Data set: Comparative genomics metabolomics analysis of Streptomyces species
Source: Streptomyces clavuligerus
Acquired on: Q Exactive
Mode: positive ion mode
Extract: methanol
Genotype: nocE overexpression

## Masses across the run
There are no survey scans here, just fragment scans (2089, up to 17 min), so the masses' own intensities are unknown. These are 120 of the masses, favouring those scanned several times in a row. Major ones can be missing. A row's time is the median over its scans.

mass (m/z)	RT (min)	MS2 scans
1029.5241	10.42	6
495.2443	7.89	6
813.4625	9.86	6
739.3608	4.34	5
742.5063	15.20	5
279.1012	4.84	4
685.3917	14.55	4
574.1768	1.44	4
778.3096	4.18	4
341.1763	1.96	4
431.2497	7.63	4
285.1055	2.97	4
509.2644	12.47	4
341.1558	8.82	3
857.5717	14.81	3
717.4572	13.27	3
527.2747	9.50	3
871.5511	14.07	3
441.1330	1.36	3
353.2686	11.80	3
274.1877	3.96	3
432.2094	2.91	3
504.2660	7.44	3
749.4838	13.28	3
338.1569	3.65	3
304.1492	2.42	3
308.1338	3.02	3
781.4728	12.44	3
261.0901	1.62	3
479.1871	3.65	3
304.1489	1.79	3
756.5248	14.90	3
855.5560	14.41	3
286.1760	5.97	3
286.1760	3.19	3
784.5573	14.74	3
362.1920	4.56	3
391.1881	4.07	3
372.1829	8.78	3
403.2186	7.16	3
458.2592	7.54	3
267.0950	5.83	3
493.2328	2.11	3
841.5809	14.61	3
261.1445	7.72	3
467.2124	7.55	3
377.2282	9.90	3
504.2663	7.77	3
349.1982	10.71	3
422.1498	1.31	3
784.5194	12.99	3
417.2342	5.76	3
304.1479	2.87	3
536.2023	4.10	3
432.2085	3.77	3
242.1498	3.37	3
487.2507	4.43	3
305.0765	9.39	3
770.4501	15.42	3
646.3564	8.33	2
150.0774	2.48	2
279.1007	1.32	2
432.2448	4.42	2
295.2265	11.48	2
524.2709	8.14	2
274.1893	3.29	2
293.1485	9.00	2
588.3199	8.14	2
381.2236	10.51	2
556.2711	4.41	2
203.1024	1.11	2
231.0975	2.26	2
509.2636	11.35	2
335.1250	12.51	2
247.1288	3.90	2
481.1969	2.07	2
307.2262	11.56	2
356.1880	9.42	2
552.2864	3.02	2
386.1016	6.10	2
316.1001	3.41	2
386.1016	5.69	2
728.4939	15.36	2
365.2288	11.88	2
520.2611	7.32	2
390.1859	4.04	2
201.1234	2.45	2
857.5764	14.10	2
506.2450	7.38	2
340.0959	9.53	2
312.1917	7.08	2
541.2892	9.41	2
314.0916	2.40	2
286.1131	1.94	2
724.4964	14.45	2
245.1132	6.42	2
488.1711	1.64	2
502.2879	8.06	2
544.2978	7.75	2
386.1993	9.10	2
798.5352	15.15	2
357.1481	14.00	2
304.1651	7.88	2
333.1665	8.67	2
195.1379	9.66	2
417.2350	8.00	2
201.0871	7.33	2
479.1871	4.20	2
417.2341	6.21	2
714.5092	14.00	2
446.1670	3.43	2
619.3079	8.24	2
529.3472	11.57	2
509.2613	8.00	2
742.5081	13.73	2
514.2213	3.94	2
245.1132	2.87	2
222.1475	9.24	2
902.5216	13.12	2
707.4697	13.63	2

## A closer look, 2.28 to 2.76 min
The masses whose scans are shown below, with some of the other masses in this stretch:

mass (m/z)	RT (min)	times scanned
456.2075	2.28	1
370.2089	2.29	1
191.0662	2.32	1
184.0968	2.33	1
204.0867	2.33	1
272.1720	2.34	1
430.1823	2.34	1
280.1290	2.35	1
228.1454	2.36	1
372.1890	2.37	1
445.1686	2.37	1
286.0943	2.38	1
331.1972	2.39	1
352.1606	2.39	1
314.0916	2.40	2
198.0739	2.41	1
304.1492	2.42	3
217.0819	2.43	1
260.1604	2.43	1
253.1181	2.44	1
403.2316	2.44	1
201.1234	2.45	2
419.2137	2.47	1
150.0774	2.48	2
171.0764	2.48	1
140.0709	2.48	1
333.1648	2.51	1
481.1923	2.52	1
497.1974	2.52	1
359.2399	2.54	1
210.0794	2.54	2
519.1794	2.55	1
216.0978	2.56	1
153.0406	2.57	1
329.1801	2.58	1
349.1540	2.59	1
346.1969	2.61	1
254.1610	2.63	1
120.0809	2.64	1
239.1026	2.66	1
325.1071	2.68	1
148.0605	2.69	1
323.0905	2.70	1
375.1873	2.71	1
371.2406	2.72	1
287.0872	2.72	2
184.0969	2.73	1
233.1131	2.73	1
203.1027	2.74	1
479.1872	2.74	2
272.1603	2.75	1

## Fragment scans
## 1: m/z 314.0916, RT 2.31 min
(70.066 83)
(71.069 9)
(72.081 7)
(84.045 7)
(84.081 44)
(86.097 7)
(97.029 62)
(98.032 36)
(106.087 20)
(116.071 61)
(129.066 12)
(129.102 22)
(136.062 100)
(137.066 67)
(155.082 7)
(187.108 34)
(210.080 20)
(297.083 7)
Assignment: [M+H]+ of C11H15N5O4S; best candidate, uncertain: 5'-Deoxy-5'-(methylsulfinyl)adenosine, C[S+]([O-])CC1OC(n2cnc3c(N)ncnc32)C(O)C1O. This scan alone may not settle the call.
Annotated peaks:
70.066: C4H8N+
72.081: C4H10N+
84.045: C4H6NO+
84.081: C5H10N+
86.097: C5H12N+
97.029: C5H5O2+
106.087: C4H12NO2+
116.071: C5H10NO2+
129.066: C5H9N2O2+
129.102: C6H13N2O+
136.062: C5H6N5+
155.082: C7H11N2O2+
187.108: C8H15N2O3+
Structure candidates for C11H15N5O4S [M+H]+, most likely first:
0.66 5'-Deoxy-5'-(methylsulfinyl)adenosine, C[S+]([O-])CC1OC(n2cnc3c(N)ncnc32)C(O)C1O
0.34 not listed

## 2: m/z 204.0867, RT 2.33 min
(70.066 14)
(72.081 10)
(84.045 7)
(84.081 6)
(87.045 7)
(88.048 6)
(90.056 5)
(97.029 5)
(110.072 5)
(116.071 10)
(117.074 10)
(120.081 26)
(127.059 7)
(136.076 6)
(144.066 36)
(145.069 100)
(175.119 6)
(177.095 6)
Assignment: C8H14NO5+; most likely C8H13NO5 as [M+H]+. No structure assigned. Some main peaks are unassigned, so the spectrum may be mixed.

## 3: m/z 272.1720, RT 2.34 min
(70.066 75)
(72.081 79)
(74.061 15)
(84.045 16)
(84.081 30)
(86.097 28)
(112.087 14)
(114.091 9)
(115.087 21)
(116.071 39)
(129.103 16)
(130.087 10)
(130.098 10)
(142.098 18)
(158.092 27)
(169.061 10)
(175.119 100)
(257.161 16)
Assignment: C11H22N5O3+; most likely C11H21N5O3 as [M+H]+. No structure assigned.
Annotated peaks:
70.066: C4H8N+
72.081: C4H10N+
74.061: C3H8NO+
84.045: C4H6NO+
84.081: C5H10N+
86.097: C5H12N+
112.087: C5H10N3+
114.091: C6H12NO+
115.087: C5H11N2O+
116.071: C5H10NO2+
129.103: C6H13N2O+
130.087: C6H12NO2+
130.098: C5H12N3O+
142.098: C6H12N3O+
158.092: C6H12N3O2+
169.061: C7H9N2O3+
175.119: C6H15N4O2+ loss of C5H7NO

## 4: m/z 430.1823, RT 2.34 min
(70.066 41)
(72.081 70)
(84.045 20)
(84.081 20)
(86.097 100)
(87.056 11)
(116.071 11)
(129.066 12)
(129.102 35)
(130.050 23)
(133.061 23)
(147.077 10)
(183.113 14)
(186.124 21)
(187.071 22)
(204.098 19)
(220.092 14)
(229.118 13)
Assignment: Candidate ion formulas, none certain: C18H28N3O9+ 0.25; C19H32N3O4S2+ 0.10. Small ions: 147.077 C5H11N2O3+, 130.050 C5H8NO3+, 129.102 C6H13N2O+, 129.066 C5H9N2O2+, 116.071 C5H10NO2+, 87.056 C3H7N2O+, 86.097 C5H12N+, 84.081 C5H10N+, 84.045 C4H6NO+, 72.081 C4H10N+, 70.066 C4H8N+. Possible markers: 86.097 (leucine or isoleucine immonium), 84.081 (lysine or pipecolate immonium), 84.045 (glutamate or glutamine fragment).

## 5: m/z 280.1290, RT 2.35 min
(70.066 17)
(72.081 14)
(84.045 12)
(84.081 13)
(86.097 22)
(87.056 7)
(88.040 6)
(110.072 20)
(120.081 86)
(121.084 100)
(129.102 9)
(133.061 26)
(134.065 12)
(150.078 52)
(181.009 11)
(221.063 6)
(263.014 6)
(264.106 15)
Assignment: [M+H]+ of C13H17N3O4; a weak lead is Phe-Asn, NC(=O)CC(NC(=O)C(N)Cc1ccccc1)C(=O)O or something close to it. Class: Carboxylic acids and derivatives.
Annotated peaks:
70.066: C4H8N+
72.081: C4H10N+
84.045: C4H6NO+
84.081: C5H10N+
86.097: C5H12N+
87.056: C3H7N2O+
88.040: C3H6NO2+
110.072: C5H8N3+
120.081: C8H10N+
129.102: C6H13N2O+
133.061: C4H9N2O3+
Structure candidates for C13H17N3O4 [M+H]+, most likely first:
0.41 Phe-Asn, NC(=O)CC(NC(=O)C(N)Cc1ccccc1)C(=O)O
0.59 not listed

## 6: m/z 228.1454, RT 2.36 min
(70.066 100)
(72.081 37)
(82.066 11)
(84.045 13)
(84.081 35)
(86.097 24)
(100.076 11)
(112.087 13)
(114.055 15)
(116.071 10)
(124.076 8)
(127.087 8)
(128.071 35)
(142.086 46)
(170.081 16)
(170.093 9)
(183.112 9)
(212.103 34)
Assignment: Tentative composition C9H18N5O2+. This spectrum alone may not be enough to confirm it.
Annotated peaks:
70.066: C4H8N+
72.081: C4H10N+
82.066: C5H8N+
84.045: C4H6NO+
84.081: C5H10N+
86.097: C5H12N+
100.076: C5H10NO+
112.087: C5H10N3+
114.055: C5H8NO2+
116.071: C5H10NO2+
124.076: C7H10NO+
127.087: C6H11N2O+
128.071: C6H10NO2+
142.086: C7H12NO2+ loss of C2H6N4
170.081: C6H10N4O2+•
170.093: C7H12N3O2+ loss of C2H6N2

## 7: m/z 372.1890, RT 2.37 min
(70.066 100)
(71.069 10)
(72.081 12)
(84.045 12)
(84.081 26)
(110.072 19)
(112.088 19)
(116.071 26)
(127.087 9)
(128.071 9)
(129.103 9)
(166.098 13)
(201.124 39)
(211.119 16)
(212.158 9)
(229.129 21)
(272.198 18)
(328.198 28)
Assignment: Candidate ion formulas, none certain: C15H26N5O6+ 0.33; C18H27N3NaO4+ 0.09. Small ions: 166.098 C8H12N3O+, 129.103 C6H13N2O+, 128.071 C6H10NO2+, 127.087 C6H11N2O+, 116.071 C5H10NO2+, 110.072 C5H8N3+, 84.081 C5H10N+, 84.045 C4H6NO+, 72.081 C4H10N+, 70.066 C4H8N+. Possible markers: 110.072 (histidine immonium), 84.081 (lysine or pipecolate immonium), 70.066 (proline immonium).

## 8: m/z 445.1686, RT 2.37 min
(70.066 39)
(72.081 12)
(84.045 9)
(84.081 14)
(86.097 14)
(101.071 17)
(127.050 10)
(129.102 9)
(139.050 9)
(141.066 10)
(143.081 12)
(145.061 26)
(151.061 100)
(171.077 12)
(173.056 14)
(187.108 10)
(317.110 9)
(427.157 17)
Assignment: Small ions: 173.056 C6H9N2O4+, 171.077 C7H11N2O3+, 151.061 C6H7N4O+, 145.061 C5H9N2O3+, 143.081 C6H11N2O2+, 141.066 C6H9N2O2+, 139.050 C6H7N2O2+, 129.102 C6H13N2O+, 127.050 C5H7N2O2+, 101.071 C4H9N2O+, 86.097 C5H12N+, 84.081 C5H10N+, 84.045 C4H6NO+, 72.081 C4H10N+, 70.066 C4H8N+. Possible markers: 70.066 (proline immonium).

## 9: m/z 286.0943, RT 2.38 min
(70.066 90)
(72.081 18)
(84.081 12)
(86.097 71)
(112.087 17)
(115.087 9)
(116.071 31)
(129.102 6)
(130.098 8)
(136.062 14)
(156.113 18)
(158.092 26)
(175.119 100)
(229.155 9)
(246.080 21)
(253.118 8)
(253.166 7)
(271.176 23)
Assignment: Small ions: 158.092 C6H12N3O2+, 156.113 C7H14N3O+, 136.062 C5H6N5+, 130.098 C5H12N3O+, 129.102 C6H13N2O+, 116.071 C5H10NO2+, 115.087 C5H11N2O+, 112.087 C5H10N3+, 86.097 C5H12N+, 84.081 C5H10N+, 72.081 C4H10N+, 70.066 C4H8N+. Possible markers: 86.097 (leucine or isoleucine immonium), 70.066 (proline immonium).

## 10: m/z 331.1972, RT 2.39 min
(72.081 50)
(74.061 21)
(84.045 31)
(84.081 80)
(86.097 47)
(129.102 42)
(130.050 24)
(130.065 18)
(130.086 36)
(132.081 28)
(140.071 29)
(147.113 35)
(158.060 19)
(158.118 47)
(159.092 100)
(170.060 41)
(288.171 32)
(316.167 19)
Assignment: Tentative composition C14H27N4O5+. This spectrum alone may not be enough to confirm it.
Annotated peaks:
72.081: C4H10N+
74.061: C3H8NO+
84.045: C4H6NO+
84.081: C5H10N+
86.097: C5H12N+
129.102: C6H13N2O+
130.050: C5H8NO3+
130.065: C9H8N+
130.086: C6H12NO2+
132.081: C9H10N+
140.071: C7H10NO2+
147.113: C6H15N2O2+
158.060: C10H8NO+
158.118: C8H16NO2+
159.092: C10H11N2+
170.060: C11H8NO+

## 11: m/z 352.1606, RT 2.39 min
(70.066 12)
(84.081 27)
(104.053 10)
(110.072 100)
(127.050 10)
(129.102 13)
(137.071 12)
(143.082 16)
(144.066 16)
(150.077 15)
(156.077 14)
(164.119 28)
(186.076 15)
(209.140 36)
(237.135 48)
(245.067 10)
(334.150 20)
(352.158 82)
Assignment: Candidate ion formulas, none certain: C15H22N5O5+ 0.38. Losses from the precursor: H2O to 334.150. Small ions: 164.119 C9H14N3+, 156.077 C6H10N3O2+, 150.077 C6H8N5+, 144.066 C6H10NO3+, 143.082 C6H11N2O2+, 137.071 C7H9N2O+, 129.102 C6H13N2O+, 127.050 C5H7N2O2+, 110.072 C5H8N3+, 84.081 C5H10N+. Possible markers: 110.072 (histidine immonium), 84.081 (lysine or pipecolate immonium).

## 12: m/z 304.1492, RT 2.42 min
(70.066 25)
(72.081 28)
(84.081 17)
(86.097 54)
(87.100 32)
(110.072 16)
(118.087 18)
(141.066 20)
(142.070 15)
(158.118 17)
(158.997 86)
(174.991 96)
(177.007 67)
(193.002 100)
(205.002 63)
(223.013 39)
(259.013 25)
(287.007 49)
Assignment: Tentative composition C12H22N3O6+. This scan alone may not settle the call. Some main peaks are unassigned, so the spectrum may be mixed.

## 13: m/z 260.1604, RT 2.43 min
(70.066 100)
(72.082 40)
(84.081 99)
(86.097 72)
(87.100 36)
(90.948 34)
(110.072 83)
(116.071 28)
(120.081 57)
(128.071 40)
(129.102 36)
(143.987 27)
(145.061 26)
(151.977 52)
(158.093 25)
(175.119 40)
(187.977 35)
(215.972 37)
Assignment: Tentative composition C11H22N3O4+. Class: Carboxylic acids and derivatives.
Annotated peaks:
70.066: C4H8N+
72.082: C4H10N+
84.081: C5H10N+
86.097: C5H12N+
110.072: C5H8N3+
116.071: C5H10NO2+
120.081: C8H10N+
128.071: C6H10NO2+
129.102: C6H13N2O+
145.061: C5H9N2O3+
158.093: C6H12N3O2+

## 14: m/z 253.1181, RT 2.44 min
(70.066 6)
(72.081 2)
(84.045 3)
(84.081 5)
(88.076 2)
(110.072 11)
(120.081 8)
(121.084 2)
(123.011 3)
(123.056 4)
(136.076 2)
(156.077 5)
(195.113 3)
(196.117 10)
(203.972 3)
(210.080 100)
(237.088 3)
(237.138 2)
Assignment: Tentative composition C12H17N2O4+. This spectrum alone may not be enough to confirm it. Some main peaks are unassigned, so the spectrum may be mixed.

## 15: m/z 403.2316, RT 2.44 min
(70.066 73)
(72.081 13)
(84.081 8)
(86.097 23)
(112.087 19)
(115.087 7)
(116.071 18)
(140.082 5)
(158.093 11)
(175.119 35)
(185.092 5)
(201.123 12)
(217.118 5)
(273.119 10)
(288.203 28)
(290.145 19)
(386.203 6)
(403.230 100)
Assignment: [M+H]+ of C16H30N6O6; a weak lead is aspartylleucylarginine, CC(C)CC(NC(=O)C(N)CC(=O)O)C(=O)NC(CCCN=C(N)N)C(=O)O or something close to it.
Annotated peaks:
70.066: C4H8N+
72.081: C4H10N+
84.081: C5H10N+
86.097: C5H12N+
112.087: C5H10N3+
115.087: C5H11N2O+
116.071: C5H10NO2+
140.082: C6H10N3O+
158.093: C6H12N3O2+
175.119: C6H15N4O2+
185.092: C8H13N2O3+
201.123: C9H17N2O3+
217.118: C9H17N2O4+
273.119: C10H17N4O5+
288.203: C12H26N5O3+
386.203: C16H28N5O6+ loss of NH3
403.230: C16H31N6O6+ precursor
Structure candidates for C16H30N6O6 [M+H]+, most likely first:
0.29 aspartylleucylarginine, CC(C)CC(NC(=O)C(N)CC(=O)O)C(=O)NC(CCCN=C(N)N)C(=O)O
0.10 Asp-Ile-Arg, CCC(C)C(NC(=O)C(N)CC(=O)O)C(=O)NC(CCCN=C(N)N)C(=O)O
0.61 not listed

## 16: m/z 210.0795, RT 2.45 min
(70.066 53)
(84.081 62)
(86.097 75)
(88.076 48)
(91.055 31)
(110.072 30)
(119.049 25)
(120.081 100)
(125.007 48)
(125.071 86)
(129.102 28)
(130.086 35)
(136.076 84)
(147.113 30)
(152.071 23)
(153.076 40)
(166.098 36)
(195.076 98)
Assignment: Tentative composition C7H16NO4S+. This scan alone may not settle the call.

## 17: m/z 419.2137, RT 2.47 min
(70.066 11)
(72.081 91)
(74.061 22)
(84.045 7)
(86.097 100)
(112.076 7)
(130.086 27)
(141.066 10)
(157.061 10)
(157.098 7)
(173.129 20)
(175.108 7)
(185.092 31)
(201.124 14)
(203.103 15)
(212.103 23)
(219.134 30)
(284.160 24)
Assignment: Tentative composition C17H31N4O8+.
Annotated peaks:
70.066: C4H8N+
72.081: C4H10N+
74.061: C3H8NO+
84.045: C4H6NO+
86.097: C5H12N+
112.076: C6H10NO+
130.086: C6H12NO2+
141.066: C6H9N2O2+
157.061: C6H9N2O3+
157.098: C7H13N2O2+
173.129: C8H17N2O2+
175.108: C7H15N2O3+
185.092: C8H13N2O3+
201.124: C9H17N2O3+
203.103: C8H15N2O4+
212.103: C9H14N3O3+
219.134: C9H19N2O4+
284.160: C13H22N3O4+

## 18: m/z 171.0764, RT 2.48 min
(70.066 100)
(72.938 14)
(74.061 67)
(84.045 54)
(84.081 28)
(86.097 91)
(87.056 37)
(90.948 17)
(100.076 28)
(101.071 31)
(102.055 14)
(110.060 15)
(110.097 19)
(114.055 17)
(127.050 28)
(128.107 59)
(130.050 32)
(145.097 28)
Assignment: Ion formula C7H11N2O3+; adduct and structure open.
Annotated peaks:
70.066: C4H8N+
74.061: C3H8NO+ loss of C4H3NO2
84.045: C4H6NO+ loss of C3H5NO2
84.081: C5H10N+ loss of C2HNO3
87.056: C3H7N2O+ loss of C4H4O2
100.076: C5H10NO+ loss of C2HNO2
101.071: C4H9N2O+ loss of C3H2O2
102.055: C4H8NO2+ loss of C3H3NO
110.060: C6H8NO+ loss of CH3NO2
114.055: C5H8NO2+ loss of C2H3NO
127.050: C5H7N2O2+ loss of C2H4O
130.050: C5H8NO3+ loss of C2H3N

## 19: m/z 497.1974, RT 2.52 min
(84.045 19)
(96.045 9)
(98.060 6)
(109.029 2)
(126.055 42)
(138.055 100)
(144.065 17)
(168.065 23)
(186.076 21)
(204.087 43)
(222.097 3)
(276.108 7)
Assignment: [M+H]+, C19H32N2O13, C1(OC2C(CO)OC(O)C(NC(C)=O)C2OC(C)C(=O)O)OC(CO)C(O)C(O)C1NC(C)=O, (NAG)(NAM)-None [level 2].
Annotated peaks:
84.045: C4H6NO+
98.060: C5H8NO+
126.055: C6H8NO2+
138.055: C7H8NO2+
144.065: C6H10NO3+
168.065: C8H10NO3+
186.076: C8H12NO4+
204.087: C8H14NO5+ HexNAc oxonium
276.108: C11H18NO7+ (*C1C(CO)OC(O)C(NC(C)=O)C1OC(C)C(=O)O)

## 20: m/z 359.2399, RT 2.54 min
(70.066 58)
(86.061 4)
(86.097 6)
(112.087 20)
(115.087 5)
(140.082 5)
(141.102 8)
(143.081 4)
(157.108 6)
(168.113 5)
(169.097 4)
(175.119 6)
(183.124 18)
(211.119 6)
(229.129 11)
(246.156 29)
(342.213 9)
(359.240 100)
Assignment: [M+H]+ of C15H30N6O4; a weak lead is Arg-Ala-Ile, CCC(C)C(NC(=O)C(C)NC(=O)C(N)CCCN=C(N)N)C(=O)O or something close to it.
Annotated peaks:
70.066: C4H8N+
86.061: C4H8NO+
86.097: C5H12N+
112.087: C5H10N3+
115.087: C5H11N2O+
140.082: C6H10N3O+
141.102: C7H13N2O+
143.081: C6H11N2O2+
157.108: C6H13N4O+
168.113: C8H14N3O+
169.097: C8H13N2O2+
175.119: C6H15N4O2+
183.124: C8H15N4O+
211.119: C9H15N4O2+
229.129: C9H17N4O3+
246.156: C9H20N5O3+
342.213: C15H28N5O4+ loss of NH3
359.240: C15H31N6O4+ precursor
Structure candidates for C15H30N6O4 [M+H]+, most likely first:
0.27 Arg-Ala-Ile, CCC(C)C(NC(=O)C(C)NC(=O)C(N)CCCN=C(N)N)C(=O)O
0.04 Arg-Ala-Leu, CC(C)CC(NC(=O)C(C)NC(=O)C(N)CCCN=C(N)N)C(=O)O
0.69 not listed

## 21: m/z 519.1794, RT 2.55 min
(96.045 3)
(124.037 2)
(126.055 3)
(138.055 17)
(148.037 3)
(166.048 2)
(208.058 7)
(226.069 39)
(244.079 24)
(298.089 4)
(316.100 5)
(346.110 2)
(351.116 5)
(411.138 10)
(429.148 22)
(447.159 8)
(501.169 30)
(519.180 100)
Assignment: Appears at about the same time as scan 19, and together they fit one molecule, C19H32N2O13, as [M+H]+ there and [M+Na]+ here. [M+Na]+ of C19H32N2O13, probably (NAG)(NAM)-None, CC(=O)NC1C(OC2C(CO)OC(O)C(NC(C)=O)C2OC(C)C(=O)O)OC(CO)C(O)C1O. Class: Organooxygen compounds.
Annotated peaks:
96.045: C5H6NO+
124.037: C4H7NNaO2+
126.055: C6H8NO2+
138.055: C7H8NO2+
148.037: C6H7NNaO2+
166.048: C6H9NNaO3+
208.058: C8H11NNaO4+
226.069: C8H13NNaO5+
244.079: C8H15NNaO6+
298.089: C11H17NNaO7+
316.100: C11H19NNaO8+
351.116: C14H20N2NaO7+
411.138: C16H24N2NaO9+
429.148: C16H26N2NaO10+ loss of C3H6O3
447.159: C16H28N2NaO11+ loss of C3H4O2
501.169: C19H30N2NaO12+ loss of H2O
519.180: C19H32N2NaO13+ precursor
Structure candidates for C19H32N2O13 [M+Na]+, most likely first:
0.73 (NAG)(NAM)-None, CC(=O)NC1C(OC2C(CO)OC(O)C(NC(C)=O)C2OC(C)C(=O)O)OC(CO)C(O)C1O
0.10 CC(=O)NC(C=O)C(OC(C)C(=O)O)C(OC1OC(CO)C(O)C(O)C1NC(C)=O)C(O)CO
0.03 beta-MurNAc-(1->4)-GlcpNAc, CC(=O)NC1C(O)OC(CO)C(OC2OC(CO)C(O)C(OC(C)C(=O)O)C2NC(C)=O)C1O
0.14 not listed

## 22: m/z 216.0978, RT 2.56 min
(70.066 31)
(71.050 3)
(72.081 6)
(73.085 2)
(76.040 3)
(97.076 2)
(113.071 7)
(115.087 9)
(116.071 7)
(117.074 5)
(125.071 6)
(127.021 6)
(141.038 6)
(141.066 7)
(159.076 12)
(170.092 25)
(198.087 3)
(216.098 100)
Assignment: C8H14N3O4+; most likely C8H13N3O4 as [M+H]+. No structure assigned.
Annotated peaks:
70.066: C4H8N+
71.050: C4H7O+
72.081: C4H10N+
76.040: C2H6NO2+
97.076: C5H9N2+
113.071: C5H9N2O+
115.087: C5H11N2O+
116.071: C5H10NO2+
125.071: C6H9N2O+ loss of C2H5NO3
141.066: C6H9N2O2+ loss of C2H5NO2
159.076: C6H11N2O3+ loss of C2H3NO
170.092: C7H12N3O2+ loss of CH2O2
198.087: C8H12N3O3+ loss of H2O
216.098: C8H14N3O4+ precursor

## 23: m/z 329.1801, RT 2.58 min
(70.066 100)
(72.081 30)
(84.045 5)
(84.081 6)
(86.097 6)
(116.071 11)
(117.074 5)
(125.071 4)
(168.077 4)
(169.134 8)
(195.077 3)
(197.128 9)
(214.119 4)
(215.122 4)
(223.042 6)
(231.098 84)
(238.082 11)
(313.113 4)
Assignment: Small ions: 169.134 C9H17N2O+, 116.071 C5H10NO2+, 86.097 C5H12N+, 84.081 C5H10N+, 72.081 C4H10N+, 70.066 C4H8N+. Possible markers: 70.066 (proline immonium).

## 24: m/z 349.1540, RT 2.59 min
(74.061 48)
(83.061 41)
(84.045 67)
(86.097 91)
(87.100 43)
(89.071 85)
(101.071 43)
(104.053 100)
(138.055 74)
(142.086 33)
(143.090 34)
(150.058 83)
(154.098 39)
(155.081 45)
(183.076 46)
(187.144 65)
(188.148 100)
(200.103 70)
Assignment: [M+H]+ of C13H24N4O5S; a weak lead is Gln-Ala-Met, CSCCC(NC(=O)C(C)NC(=O)C(N)CCC(N)=O)C(=O)O or something close to it.
Annotated peaks:
74.061: C3H8NO+
83.061: C4H7N2+
84.045: C4H6NO+
86.097: C5H12N+
89.071: C3H9N2O+
101.071: C4H9N2O+
104.053: C4H10NS+
138.055: C7H8NO2+
142.086: C7H12NO2+
143.090: C8H15S+
150.058: C5H12NO2S+
154.098: C7H12N3O+
155.081: C7H11N2O2+
183.076: C8H11N2O3+
187.144: C9H19N2O2+
188.148: C10H22NS+
200.103: C8H14N3O3+
Structure candidates for C13H24N4O5S [M+H]+, most likely first:
0.39 Gln-Ala-Met, CSCCC(NC(=O)C(C)NC(=O)C(N)CCC(N)=O)C(=O)O
0.09 Ala-Gln-Met, CSCCC(NC(=O)C(CCC(N)=O)NC(=O)C(C)N)C(=O)O
0.52 not listed

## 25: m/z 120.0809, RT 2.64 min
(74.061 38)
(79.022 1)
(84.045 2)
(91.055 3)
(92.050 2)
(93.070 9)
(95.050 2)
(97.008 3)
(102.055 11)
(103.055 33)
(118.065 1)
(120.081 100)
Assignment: Ion formula C8H10N+; adduct and structure open.

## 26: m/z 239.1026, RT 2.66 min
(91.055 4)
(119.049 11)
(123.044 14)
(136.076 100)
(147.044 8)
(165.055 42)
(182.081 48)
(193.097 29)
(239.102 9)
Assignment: Level 2: Gly-Tyr | C11H14N2O4 | [M+H]+ | NCC(O)=NC(Cc1ccc(O)cc1)C(=O)O.
Annotated peaks:
91.055: C7H7+ benzyl/tropylium
119.049: C8H7O+
123.044: C7H7O2+
136.076: C8H10NO+ tyrosine immonium
147.044: C9H7O2+ loss of C2H8N2O2
165.055: C9H9O3+ (*C(Cc1ccc(O)cc1)C(=O)O)
182.081: C9H12NO3+ loss of C2H3NO
193.097: C10H13N2O2+ loss of CH2O2
239.102: C11H15N2O4+ precursor

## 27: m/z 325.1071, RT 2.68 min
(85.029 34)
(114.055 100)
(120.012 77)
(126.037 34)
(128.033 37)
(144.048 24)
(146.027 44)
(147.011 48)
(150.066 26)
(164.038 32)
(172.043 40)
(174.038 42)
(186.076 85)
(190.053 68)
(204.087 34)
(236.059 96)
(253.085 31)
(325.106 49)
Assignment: Candidate ion formulas, none certain: C11H21N2O7S+ 0.23. Small ions: 114.055 C5H8NO2+, 85.029 C4H5O2+.

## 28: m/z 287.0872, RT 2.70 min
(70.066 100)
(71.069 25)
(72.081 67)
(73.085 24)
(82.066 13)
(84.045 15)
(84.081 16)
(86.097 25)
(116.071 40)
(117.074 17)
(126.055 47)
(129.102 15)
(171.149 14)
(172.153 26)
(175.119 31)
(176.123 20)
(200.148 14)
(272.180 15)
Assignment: Ion formula C11H15N2O7+; adduct and structure open. This scan alone may not settle the call.
Annotated peaks:
70.066: C4H8N+
72.081: C4H10N+
82.066: C5H8N+
84.045: C4H6NO+
84.081: C5H10N+
86.097: C5H12N+
116.071: C5H10NO2+
126.055: C6H8NO2+

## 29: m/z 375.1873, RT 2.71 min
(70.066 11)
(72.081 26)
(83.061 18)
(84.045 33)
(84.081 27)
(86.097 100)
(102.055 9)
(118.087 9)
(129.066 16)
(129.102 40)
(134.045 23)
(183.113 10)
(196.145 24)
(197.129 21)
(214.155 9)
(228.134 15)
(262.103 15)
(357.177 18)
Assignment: [M+H]+ of C15H26N4O7; a weak lead is Ile-Asp-Gln, CCC(C)C(N)C(=O)NC(CC(=O)O)C(=O)NC(CCC(N)=O)C(=O)O or something close to it.
Annotated peaks:
70.066: C4H8N+
72.081: C4H10N+
83.061: C4H7N2+
84.045: C4H6NO+
84.081: C5H10N+
86.097: C5H12N+
102.055: C4H8NO2+
118.087: C5H12NO2+
129.066: C5H9N2O2+
129.102: C6H13N2O+
134.045: C4H8NO4+
183.113: C9H15N2O2+
196.145: C10H18N3O+
197.129: C10H17N2O2+
214.155: C10H20N3O2+
228.134: C10H18N3O3+
262.103: C9H16N3O6+
357.177: C15H25N4O6+ loss of H2O

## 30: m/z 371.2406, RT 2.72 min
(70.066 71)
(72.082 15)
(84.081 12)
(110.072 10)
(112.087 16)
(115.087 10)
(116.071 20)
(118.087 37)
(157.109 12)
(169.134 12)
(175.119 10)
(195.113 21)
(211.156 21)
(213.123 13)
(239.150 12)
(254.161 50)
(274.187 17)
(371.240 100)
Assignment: C16H31N6O4+; most likely C16H30N6O4 as [M+H]+. No structure assigned.
Annotated peaks:
70.066: C4H8N+
72.082: C4H10N+
84.081: C5H10N+
110.072: C5H8N3+
112.087: C5H10N3+
115.087: C5H11N2O+
116.071: C5H10NO2+
118.087: C5H12NO2+
157.109: C6H13N4O+
169.134: C9H17N2O+
175.119: C6H15N4O2+
195.113: C10H15N2O2+
211.156: C10H19N4O+
213.123: C10H17N2O3+
254.161: C11H20N5O2+
274.187: C11H24N5O3+ loss of C5H7NO
371.240: C16H31N6O4+ precursor
Structure candidates for C16H30N6O4 [M+H]+, most likely first:
0.55 Arg-Val-Pro, CC(C)C(NC(=O)C(N)CCCN=C(N)N)C(=O)N1CCCC1C(=O)O
0.45 not listed

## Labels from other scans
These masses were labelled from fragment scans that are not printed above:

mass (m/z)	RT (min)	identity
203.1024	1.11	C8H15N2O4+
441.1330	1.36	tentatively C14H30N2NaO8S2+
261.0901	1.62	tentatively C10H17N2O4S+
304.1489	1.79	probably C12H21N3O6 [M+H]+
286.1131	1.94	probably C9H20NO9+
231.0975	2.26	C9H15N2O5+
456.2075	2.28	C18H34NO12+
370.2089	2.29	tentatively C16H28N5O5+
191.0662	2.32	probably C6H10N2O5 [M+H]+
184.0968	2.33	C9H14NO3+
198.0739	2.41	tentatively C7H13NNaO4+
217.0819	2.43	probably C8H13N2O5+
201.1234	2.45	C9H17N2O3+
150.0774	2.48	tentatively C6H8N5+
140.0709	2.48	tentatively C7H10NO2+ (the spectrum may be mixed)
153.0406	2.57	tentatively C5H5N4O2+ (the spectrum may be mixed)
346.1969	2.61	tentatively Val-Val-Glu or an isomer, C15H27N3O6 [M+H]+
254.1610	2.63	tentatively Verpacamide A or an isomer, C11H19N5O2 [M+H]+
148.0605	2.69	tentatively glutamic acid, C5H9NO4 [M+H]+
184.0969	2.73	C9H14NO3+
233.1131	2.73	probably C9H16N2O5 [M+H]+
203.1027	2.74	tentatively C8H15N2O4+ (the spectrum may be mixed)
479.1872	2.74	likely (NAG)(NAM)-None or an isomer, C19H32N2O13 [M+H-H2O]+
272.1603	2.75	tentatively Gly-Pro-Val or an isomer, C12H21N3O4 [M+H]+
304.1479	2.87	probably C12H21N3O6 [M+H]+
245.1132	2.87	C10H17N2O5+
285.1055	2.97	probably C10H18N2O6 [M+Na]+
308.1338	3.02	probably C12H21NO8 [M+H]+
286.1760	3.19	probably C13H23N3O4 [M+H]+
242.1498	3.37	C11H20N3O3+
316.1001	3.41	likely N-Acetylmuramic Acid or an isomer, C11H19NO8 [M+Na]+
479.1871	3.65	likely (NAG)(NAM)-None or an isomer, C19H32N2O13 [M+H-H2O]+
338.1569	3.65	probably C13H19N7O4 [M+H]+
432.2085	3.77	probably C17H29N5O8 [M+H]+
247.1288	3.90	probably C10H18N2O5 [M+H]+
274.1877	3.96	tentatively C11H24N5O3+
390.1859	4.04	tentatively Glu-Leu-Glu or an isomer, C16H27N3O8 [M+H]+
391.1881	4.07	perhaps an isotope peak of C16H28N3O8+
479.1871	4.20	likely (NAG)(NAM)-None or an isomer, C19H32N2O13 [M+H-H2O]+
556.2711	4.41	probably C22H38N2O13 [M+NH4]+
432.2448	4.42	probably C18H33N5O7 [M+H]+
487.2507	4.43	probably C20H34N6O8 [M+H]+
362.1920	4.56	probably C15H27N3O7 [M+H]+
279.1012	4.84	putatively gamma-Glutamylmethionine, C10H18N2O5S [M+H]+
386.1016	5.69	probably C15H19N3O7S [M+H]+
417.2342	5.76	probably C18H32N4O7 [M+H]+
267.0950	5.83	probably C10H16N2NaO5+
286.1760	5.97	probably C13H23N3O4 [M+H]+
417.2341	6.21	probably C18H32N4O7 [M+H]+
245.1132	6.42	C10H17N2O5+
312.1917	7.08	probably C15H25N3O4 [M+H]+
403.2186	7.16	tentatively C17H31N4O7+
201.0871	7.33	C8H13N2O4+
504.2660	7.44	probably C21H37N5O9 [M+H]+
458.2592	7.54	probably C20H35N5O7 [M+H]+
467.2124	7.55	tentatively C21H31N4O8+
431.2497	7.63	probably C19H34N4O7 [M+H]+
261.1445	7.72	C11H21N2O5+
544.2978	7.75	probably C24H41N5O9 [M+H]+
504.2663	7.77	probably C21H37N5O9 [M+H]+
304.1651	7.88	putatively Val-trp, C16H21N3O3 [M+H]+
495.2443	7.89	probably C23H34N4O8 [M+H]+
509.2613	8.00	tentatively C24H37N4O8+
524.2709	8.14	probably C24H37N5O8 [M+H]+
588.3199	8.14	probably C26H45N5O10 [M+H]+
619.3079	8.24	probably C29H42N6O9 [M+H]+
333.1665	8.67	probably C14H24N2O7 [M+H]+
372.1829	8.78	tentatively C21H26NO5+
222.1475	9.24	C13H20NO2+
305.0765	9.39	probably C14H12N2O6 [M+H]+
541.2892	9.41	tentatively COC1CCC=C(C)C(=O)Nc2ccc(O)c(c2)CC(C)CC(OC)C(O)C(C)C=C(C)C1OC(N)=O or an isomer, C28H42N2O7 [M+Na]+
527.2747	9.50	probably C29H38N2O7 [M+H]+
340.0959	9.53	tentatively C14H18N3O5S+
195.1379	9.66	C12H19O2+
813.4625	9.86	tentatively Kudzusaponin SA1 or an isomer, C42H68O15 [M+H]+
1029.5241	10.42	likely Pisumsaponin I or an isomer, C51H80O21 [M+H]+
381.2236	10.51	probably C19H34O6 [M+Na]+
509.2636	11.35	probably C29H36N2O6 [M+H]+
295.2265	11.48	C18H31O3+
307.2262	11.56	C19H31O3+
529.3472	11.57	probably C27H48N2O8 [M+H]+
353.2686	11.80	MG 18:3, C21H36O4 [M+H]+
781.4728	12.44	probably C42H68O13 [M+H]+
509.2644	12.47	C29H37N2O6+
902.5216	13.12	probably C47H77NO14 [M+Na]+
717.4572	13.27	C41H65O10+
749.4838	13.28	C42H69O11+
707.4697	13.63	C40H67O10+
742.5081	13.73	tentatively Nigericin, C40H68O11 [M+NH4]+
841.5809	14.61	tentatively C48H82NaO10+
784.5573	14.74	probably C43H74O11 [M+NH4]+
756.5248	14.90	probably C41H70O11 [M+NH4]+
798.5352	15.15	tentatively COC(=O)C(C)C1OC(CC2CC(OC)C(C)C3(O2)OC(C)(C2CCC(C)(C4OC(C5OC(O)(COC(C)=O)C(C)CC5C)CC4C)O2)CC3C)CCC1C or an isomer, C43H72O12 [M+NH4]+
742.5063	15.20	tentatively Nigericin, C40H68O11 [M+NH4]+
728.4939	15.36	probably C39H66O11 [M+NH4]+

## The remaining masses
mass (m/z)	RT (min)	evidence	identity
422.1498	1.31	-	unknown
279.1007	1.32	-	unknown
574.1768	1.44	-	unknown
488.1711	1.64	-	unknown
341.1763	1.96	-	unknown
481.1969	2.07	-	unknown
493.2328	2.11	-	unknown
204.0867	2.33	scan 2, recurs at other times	probably C8H13NO5 [M+H]+ (the spectrum may be mixed) (perhaps background, or a peak's tail)
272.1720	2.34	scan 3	probably C11H21N5O3 [M+H]+
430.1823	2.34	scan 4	unknown
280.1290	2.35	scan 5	tentatively Phe-Asn or an isomer, C13H17N3O4 [M+H]+
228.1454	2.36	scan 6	tentatively C9H18N5O2+
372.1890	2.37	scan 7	unknown
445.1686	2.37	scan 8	unknown
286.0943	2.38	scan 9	unknown
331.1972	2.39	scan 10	tentatively C14H27N4O5+
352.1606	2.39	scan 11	unknown
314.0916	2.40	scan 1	tentatively 5'-Deoxy-5'-(methylsulfinyl)adenosine, C11H15N5O4S [M+H]+
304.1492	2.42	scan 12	tentatively C12H22N3O6+ (the spectrum may be mixed)
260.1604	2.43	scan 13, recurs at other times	tentatively C11H22N3O4+ (perhaps background, or a peak's tail)
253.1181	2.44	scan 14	tentatively C12H17N2O4+ (the spectrum may be mixed)
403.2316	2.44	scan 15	tentatively aspartylleucylarginine or an isomer, C16H30N6O6 [M+H]+
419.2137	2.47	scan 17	tentatively C17H31N4O8+
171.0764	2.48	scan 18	C7H11N2O3+
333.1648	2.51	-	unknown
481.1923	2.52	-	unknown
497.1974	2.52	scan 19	putatively (NAG)(NAM)-None, C19H32N2O13 [M+H]+
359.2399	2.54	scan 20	tentatively Arg-Ala-Ile or an isomer, C15H30N6O4 [M+H]+
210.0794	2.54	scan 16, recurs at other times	tentatively C7H16NO4S+ (perhaps background, or a peak's tail)
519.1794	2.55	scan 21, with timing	probably [M+Na]+ of the molecule that gives 497.1974 (putatively (NAG)(NAM)-None)
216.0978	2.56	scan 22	probably C8H13N3O4 [M+H]+
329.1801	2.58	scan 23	unknown
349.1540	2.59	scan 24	tentatively Gln-Ala-Met or an isomer, C13H24N4O5S [M+H]+
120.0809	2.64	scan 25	probably C8H10N+
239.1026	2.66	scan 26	putatively Gly-Tyr, C11H14N2O4 [M+H]+
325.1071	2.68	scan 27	unknown
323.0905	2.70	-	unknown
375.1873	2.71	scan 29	tentatively Ile-Asp-Gln or an isomer, C15H26N4O7 [M+H]+
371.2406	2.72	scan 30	probably C16H30N6O4 [M+H]+
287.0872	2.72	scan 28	probably C11H15N2O7+
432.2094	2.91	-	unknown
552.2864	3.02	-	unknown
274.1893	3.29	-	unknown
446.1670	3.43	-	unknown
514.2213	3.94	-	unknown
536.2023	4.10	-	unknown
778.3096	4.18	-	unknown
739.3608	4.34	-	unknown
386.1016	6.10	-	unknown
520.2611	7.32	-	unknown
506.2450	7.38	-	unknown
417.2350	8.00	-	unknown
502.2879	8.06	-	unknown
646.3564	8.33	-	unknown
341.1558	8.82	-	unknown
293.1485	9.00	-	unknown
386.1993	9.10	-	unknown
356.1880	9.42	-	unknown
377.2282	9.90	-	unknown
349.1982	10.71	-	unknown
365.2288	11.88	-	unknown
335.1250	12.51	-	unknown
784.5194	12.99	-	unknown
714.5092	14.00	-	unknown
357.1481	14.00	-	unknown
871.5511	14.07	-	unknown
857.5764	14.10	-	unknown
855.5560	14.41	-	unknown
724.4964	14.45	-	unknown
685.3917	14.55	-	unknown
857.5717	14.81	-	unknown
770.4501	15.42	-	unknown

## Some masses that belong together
- At 2.52 min, 2 masses probably come from one molecule, putatively (NAG)(NAM)-None (C19H32N2O13): 497.1974 [M+H]+ and 519.1794 [M+Na]+.